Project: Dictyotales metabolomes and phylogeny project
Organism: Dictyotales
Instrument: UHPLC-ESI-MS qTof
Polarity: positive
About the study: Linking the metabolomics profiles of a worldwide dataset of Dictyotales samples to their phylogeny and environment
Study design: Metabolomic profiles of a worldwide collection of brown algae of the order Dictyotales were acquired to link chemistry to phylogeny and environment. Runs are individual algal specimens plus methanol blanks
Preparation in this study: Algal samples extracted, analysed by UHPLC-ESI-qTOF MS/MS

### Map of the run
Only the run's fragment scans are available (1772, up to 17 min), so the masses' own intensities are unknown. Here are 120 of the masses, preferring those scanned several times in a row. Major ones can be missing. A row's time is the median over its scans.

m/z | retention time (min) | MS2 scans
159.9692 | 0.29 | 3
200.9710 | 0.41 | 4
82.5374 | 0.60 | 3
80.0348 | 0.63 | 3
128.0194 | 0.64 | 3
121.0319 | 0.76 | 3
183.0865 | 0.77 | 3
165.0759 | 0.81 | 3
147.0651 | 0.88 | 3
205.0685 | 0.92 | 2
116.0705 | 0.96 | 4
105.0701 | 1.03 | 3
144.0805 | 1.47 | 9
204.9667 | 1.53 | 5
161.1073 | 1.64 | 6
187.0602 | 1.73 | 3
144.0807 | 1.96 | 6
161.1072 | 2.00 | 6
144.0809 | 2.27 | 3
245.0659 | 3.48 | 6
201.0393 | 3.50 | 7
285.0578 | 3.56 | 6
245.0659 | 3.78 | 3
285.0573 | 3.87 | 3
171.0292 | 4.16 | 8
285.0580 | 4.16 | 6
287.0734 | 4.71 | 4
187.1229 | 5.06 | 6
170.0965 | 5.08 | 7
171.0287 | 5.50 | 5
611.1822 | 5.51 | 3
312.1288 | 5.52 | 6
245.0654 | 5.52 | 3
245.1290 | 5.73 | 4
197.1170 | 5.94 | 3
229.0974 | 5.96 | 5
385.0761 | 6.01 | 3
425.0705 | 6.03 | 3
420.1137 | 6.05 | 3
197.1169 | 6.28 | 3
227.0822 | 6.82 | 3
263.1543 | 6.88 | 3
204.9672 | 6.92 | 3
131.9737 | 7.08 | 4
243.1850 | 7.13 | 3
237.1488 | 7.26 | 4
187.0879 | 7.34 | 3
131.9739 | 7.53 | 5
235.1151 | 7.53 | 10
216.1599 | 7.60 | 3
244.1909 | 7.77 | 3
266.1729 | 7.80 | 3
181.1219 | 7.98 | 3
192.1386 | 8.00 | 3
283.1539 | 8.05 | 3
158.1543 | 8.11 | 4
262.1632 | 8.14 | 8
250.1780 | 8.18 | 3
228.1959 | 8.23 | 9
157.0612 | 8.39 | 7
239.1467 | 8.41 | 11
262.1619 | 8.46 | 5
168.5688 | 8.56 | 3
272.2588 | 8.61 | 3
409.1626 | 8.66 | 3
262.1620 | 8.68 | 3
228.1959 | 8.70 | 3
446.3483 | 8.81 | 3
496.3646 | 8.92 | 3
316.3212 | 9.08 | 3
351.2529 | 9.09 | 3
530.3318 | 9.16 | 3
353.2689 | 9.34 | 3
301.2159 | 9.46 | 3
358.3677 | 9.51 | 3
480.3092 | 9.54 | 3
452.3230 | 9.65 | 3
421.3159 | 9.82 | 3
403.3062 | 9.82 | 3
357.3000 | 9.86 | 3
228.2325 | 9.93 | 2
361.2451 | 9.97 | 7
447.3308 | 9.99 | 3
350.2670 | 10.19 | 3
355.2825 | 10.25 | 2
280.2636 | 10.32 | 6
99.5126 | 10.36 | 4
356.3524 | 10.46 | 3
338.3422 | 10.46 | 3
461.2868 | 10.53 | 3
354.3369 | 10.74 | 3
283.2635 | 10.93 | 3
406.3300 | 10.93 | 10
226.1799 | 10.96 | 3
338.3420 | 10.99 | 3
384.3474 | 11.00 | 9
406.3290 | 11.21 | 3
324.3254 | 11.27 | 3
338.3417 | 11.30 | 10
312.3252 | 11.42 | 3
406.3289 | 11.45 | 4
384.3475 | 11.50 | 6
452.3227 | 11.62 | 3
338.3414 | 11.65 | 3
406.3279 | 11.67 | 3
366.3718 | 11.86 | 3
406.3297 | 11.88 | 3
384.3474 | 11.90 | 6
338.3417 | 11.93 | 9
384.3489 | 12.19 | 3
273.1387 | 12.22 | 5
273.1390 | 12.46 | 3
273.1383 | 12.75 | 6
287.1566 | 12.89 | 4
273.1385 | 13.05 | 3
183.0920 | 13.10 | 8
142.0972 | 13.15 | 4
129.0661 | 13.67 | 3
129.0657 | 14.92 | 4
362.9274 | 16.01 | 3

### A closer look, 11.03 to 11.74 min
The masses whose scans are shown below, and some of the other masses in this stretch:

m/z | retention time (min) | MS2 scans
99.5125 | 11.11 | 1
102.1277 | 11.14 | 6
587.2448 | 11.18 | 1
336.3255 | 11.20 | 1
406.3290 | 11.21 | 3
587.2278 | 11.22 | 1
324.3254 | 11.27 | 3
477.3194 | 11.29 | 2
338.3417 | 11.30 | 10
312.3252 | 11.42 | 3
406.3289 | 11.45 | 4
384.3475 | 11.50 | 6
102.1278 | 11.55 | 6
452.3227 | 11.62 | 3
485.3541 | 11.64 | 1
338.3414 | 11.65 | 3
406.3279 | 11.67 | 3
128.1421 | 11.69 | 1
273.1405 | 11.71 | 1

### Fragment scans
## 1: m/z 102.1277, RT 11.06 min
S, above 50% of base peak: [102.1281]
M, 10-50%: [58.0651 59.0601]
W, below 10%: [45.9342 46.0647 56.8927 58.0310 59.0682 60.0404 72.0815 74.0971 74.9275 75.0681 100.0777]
Tentatively Triethylamine, CCN(CC)CC (C6H15N, [M+H]+). Likely class: Organonitrogen compounds. This scan alone may not settle the call.
Structure candidates for C6H15N [M+H]+, most likely first: Triethylamine, CCN(CC)CC: 61%; something else: 39%
Fragment ions: 46.0647 C2H8N+ loss of C4H8; 58.0651 C3H8N+ loss of C3H8; 72.0815 C4H10N+ loss of C2H6; 74.0971 C4H12N+ loss of C2H4; 102.1281 precursor

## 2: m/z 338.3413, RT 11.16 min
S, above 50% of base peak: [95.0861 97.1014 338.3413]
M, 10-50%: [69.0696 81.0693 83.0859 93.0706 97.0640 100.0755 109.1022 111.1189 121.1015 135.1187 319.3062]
Probably FA 22:1 amide, C22H43NO, as [M+H]+.
Fragment ions: 69.0696 C5H9+; 81.0693 C6H9+; 83.0859 C6H11+; 93.0706 C7H9+; 95.0861 C7H11+; 97.0640 C6H9O+; 97.1014 C7H13+; 100.0755 C5H10NO+; 109.1022 C8H13+; 121.1015 C9H13+

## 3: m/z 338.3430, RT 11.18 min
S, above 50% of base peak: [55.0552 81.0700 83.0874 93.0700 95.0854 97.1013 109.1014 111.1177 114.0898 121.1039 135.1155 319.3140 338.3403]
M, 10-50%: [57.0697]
Ion C22H44NO+, likely [M+H]+ of C22H43NO; structure open.

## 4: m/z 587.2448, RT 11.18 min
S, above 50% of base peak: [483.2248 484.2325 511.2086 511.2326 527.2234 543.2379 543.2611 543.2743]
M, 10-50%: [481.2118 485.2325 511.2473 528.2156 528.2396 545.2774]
Precursor loses C2H4O2 to 527.2234. Formula: undetermined. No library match.

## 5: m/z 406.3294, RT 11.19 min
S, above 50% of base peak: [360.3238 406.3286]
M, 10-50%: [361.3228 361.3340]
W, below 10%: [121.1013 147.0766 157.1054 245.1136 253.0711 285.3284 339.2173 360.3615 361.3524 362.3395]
Precursor loses CH2O2 to 360.3238. Fragments with one fitting formula: 147.0766 C5H11N2O3+. Formula: undetermined. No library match.

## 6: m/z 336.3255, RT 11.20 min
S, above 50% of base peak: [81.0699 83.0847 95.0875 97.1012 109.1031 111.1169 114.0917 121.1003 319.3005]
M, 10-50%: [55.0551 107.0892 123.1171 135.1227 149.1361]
A weak lead: FA 22:2 amide, C22H41NO, [M+H]+.
Fragment ions: 55.0551 C4H7+; 81.0699 C6H9+; 83.0847 C6H11+; 97.1012 C7H13+; 111.1169 C8H15+; 114.0917 C6H12NO+; 121.1003 C9H13+; 123.1171 C9H15+; 319.3005 C22H39O+ loss of NH3

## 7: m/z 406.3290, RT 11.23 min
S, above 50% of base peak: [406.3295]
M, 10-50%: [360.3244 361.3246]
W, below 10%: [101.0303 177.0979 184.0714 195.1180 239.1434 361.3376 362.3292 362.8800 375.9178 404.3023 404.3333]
Ion formula C25H44NO3+; adduct and structure open. This scan alone may not settle the call.
Fragment ions: 195.1180 C15H15+; 360.3244 C24H42NO+ loss of CH2O2; 406.3295 precursor

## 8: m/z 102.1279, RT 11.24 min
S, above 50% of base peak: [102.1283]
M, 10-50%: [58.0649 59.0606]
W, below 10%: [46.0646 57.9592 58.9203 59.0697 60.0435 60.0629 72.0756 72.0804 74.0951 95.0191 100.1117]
Tentatively Triethylamine, CCN(CC)CC (C6H15N, [M+H]+). Likely class: Organonitrogen compounds. This scan alone may not settle the call.
Structure candidates for C6H15N [M+H]+, most likely first: Triethylamine, CCN(CC)CC: 59%; something else: 41%
Fragment ions: 46.0646 C2H8N+ loss of C4H8; 58.0649 C3H8N+ loss of C3H8; 72.0804 C4H10N+ loss of C2H6; 102.1283 precursor

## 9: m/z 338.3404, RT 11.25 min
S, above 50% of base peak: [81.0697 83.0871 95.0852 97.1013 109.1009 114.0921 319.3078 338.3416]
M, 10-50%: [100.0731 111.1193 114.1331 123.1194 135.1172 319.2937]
A weak lead: FA 22:1 amide, C22H43NO, [M+H]+.

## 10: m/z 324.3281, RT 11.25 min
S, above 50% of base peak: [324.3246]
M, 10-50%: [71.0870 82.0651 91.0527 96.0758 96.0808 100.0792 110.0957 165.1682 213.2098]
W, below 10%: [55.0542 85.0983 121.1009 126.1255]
Fragments with one fitting formula: 121.1009 C9H13+, 110.0957 C7H12N+, 96.0808 C6H10N+, 82.0651 C5H8N+, 55.0542 C4H7+. Formula: undetermined. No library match.

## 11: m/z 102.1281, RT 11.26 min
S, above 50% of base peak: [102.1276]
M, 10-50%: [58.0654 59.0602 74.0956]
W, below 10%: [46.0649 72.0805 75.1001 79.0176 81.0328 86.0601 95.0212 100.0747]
Likely Triethylamine, CCN(CC)CC (C6H15N, [M+H]+).
Structure candidates for C6H15N [M+H]+, most likely first: Triethylamine, CCN(CC)CC: 82%; something else: 18%
Fragment ions: 46.0649 C2H8N+ loss of C4H8; 58.0654 C3H8N+ loss of C3H8; 72.0805 C4H10N+ loss of C2H6; 74.0956 C4H12N+ loss of C2H4; 102.1276 precursor

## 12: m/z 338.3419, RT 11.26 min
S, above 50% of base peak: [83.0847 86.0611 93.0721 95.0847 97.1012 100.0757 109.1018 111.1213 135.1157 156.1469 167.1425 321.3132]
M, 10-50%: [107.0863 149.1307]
Candidate ion formulas, none certain: C22H44NO+, score 0.70. The first would be C22H43NO as [M+H]+. Under C22H44NO+: fragment formulas: 167.1425 C11H19O+, 109.1018 C8H13+, 107.0863 C8H11+, 100.0757 C5H10NO+, 97.1012 C7H13+, 95.0847 C7H11+, 83.0847 C6H11+. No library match.

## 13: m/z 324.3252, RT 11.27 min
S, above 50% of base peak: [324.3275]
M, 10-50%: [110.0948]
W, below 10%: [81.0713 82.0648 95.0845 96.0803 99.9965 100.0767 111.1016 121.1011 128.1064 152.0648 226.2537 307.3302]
Ion formula probably C21H42NO+.

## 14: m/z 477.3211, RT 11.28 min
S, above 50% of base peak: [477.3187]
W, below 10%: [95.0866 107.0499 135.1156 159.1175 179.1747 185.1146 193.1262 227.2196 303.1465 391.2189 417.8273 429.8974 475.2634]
Ion formula probably C28H45O6+.

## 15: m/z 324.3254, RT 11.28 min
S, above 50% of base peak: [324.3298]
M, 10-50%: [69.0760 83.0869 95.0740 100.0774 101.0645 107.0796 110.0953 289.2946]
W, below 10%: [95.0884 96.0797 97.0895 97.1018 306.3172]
Fragments with one fitting formula: 97.1018 C7H13+. Formula: undetermined. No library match.

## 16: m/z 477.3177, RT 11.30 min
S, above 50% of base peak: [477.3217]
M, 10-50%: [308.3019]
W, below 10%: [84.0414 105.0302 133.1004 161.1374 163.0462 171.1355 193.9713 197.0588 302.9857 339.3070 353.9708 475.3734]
Fragments with one fitting formula: 133.1004 C10H13+. Formula: undetermined. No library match.

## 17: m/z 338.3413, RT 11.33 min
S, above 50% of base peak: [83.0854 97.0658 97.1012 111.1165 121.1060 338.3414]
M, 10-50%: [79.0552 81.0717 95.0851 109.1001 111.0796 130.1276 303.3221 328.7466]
A weak lead: FA 22:1 amide, C22H43NO, [M+H]+.

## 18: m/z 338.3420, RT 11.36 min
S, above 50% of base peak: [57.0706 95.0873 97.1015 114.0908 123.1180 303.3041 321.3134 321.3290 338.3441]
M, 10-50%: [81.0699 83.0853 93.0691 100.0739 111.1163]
Ion formula C22H44NO+; adduct and structure open.

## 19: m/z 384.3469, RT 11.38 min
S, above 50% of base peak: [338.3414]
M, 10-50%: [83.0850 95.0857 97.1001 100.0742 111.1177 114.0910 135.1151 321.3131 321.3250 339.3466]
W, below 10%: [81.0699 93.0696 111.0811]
Ion C23H46NO3+, likely [M+H]+ of C23H45NO3; structure open.
Fragment ions: 81.0699 C6H9+; 83.0850 C6H11+; 93.0696 C7H9+; 95.0857 C7H11+; 111.0811 C7H11O+; 111.1177 C8H15+; 114.0910 C6H12NO+; 338.3414 C22H44NO+ loss of CH2O2

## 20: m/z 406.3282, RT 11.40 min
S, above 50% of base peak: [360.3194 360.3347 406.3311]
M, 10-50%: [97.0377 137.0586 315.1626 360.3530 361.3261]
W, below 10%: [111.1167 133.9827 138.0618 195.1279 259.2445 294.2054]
Appears at about the same time as scan 19, and together they fit one molecule, C23H45NO3, as [M+H]+ there and [M+Na]+ here. So this ion is probably C23H45NNaO3+.

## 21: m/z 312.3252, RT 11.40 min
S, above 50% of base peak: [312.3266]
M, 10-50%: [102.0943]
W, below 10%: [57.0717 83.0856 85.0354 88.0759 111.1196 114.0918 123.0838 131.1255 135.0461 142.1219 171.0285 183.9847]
Ion formula C20H42NO+; adduct and structure open. This scan alone may not settle the call.

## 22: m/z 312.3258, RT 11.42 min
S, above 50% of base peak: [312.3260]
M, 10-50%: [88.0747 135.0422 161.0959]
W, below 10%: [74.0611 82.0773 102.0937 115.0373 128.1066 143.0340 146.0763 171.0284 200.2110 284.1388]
Ion formula C20H42NO+; adduct and structure open. This scan alone may not settle the call.

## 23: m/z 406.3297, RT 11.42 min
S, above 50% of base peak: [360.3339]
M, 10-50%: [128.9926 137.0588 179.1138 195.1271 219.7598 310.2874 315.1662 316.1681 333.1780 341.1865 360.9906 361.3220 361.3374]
Elutes with scan 19, and together they fit one molecule, C23H45NO3, as [M+H]+ there and [M+Na]+ here. From this scan alone: Formula: undetermined. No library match.

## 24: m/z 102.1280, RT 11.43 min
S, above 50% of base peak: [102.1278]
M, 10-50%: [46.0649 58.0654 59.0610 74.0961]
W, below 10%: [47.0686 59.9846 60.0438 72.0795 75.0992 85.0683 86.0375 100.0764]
Ion formula probably C6H16N+. The call may need more than this one scan.
Structure candidates for C6H15N [M+H]+, most likely first: Triethylamine, CCN(CC)CC: 44%; something else: 56%
Fragment ions: 46.0649 C2H8N+ loss of C4H8; 58.0654 C3H8N+ loss of C3H8; 74.0961 C4H12N+ loss of C2H4; 102.1278 precursor

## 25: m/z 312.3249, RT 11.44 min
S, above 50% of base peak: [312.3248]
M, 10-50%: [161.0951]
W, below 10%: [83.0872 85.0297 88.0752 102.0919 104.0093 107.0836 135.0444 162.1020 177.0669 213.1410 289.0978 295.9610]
Ion formula C20H42NO+; adduct and structure open. This scan alone may not settle the call.

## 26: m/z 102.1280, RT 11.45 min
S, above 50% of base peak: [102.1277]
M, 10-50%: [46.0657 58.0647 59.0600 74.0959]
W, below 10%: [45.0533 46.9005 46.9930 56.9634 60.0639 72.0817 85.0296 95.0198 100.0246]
Precursor loses C2H4 to 74.0959, C4H8 to 46.0657. Fragments with one fitting formula: 74.0959 C4H12N+, 58.0647 C3H8N+, 46.0657 C2H8N+. Formula: undetermined. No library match.

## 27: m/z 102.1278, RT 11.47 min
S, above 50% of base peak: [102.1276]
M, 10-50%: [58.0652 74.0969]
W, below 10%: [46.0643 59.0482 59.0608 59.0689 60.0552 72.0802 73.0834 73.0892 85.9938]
Likely Triethylamine, CCN(CC)CC (C6H15N, [M+H]+). Likely class: Organonitrogen compounds.
Structure candidates for C6H15N [M+H]+, most likely first: Triethylamine, CCN(CC)CC: 82%; something else: 18%
Fragment ions: 46.0643 C2H8N+ loss of C4H8; 58.0652 C3H8N+ loss of C3H8; 72.0802 C4H10N+ loss of C2H6; 74.0969 C4H12N+ loss of C2H4; 102.1276 precursor

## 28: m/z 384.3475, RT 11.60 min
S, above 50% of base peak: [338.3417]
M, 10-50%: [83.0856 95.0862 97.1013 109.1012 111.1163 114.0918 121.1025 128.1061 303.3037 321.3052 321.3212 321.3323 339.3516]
Ion C23H46NO3+, likely [M+H]+ of C23H45NO3; structure open.
Fragment ions: 83.0856 C6H11+; 95.0862 C7H11+; 97.1013 C7H13+; 109.1012 C8H13+; 111.1163 C8H15+; 114.0918 C6H12NO+; 128.1061 C7H14NO+; 303.3037 C22H39+; 338.3417 C22H44NO+ loss of CH2O2

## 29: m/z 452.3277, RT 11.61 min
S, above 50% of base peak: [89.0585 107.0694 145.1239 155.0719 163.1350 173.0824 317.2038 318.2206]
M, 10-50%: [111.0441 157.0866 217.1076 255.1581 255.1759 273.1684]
Fragments with one fitting formula: 157.0866 C8H13O3+. Formula: undetermined. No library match.

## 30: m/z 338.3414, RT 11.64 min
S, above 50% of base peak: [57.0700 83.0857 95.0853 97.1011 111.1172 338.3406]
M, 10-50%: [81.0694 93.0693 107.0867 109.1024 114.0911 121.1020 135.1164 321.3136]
Ion formula C22H44NO+; adduct and structure open. May be an in-source fragment.
Fragment ions: 57.0700 C4H9+; 81.0694 C6H9+; 83.0857 C6H11+; 93.0693 C7H9+; 95.0853 C7H11+; 97.1011 C7H13+; 111.1172 C8H15+; 114.0911 C6H12NO+; 121.1020 C9H13+; 135.1164 C10H15+; 321.3136 C22H41O+ loss of NH3; 338.3406 precursor

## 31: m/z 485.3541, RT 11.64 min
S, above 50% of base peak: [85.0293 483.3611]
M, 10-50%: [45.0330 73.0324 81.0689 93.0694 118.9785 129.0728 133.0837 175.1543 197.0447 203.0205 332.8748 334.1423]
Fragments with one fitting formula: 93.0694 C7H9+, 85.0293 C4H5O2+, 45.0330 C2H5O+. Formula: undetermined. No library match.

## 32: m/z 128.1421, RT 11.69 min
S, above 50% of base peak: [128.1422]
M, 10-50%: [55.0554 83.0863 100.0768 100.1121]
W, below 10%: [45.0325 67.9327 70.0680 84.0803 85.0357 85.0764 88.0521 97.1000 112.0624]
Precursor loses C2H4 to 100.1121, CH5N to 97.1000. Fragments with one fitting formula: 100.1121 C6H14N+, 84.0803 C5H10N+. Formula: undetermined. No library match.

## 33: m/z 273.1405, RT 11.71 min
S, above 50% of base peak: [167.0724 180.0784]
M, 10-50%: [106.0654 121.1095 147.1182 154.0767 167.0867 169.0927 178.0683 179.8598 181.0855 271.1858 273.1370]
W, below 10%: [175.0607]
Fragments with one fitting formula: 106.0654 C7H8N+. Formula: undetermined. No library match.

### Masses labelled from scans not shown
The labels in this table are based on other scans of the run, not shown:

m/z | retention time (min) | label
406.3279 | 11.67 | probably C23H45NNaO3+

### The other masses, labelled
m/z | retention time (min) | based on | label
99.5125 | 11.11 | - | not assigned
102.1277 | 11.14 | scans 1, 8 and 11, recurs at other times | likely Triethylamine, C6H15N [M+H]+, usually a lab contaminant (perhaps background, or a peak's tail)
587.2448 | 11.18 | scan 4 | not assigned
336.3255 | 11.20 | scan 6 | tentatively FA 22:2 amide, C22H41NO [M+H]+, usually a lab contaminant
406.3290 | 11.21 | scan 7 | probably C25H44NO3+
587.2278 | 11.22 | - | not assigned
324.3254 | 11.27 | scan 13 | tentatively C21H42NO+
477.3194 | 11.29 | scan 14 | tentatively C28H45O6+
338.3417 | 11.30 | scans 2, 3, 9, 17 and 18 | likely FA 22:1 amide, C22H43NO [M+H]+, usually a lab contaminant
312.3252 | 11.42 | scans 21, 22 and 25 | probably C20H42NO+
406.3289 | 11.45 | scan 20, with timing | probably [M+Na]+ of the molecule that gives 384.3475 (C23H45NO3)
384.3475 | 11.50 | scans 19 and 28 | probably C23H45NO3 [M+H]+
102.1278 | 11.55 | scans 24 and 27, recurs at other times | likely Triethylamine, C6H15N [M+H]+, usually a lab contaminant (perhaps background, or a peak's tail)
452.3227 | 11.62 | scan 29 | not assigned
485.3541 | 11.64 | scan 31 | not assigned
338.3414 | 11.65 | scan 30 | C22H44NO+
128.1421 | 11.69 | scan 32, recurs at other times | not assigned (perhaps background, or a peak's tail)
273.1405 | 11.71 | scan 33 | not assigned

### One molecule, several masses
- At 11.50 min, 2 masses probably come from one molecule, C23H45NO3: 384.3475 [M+H]+ and 406.3289 [M+Na]+.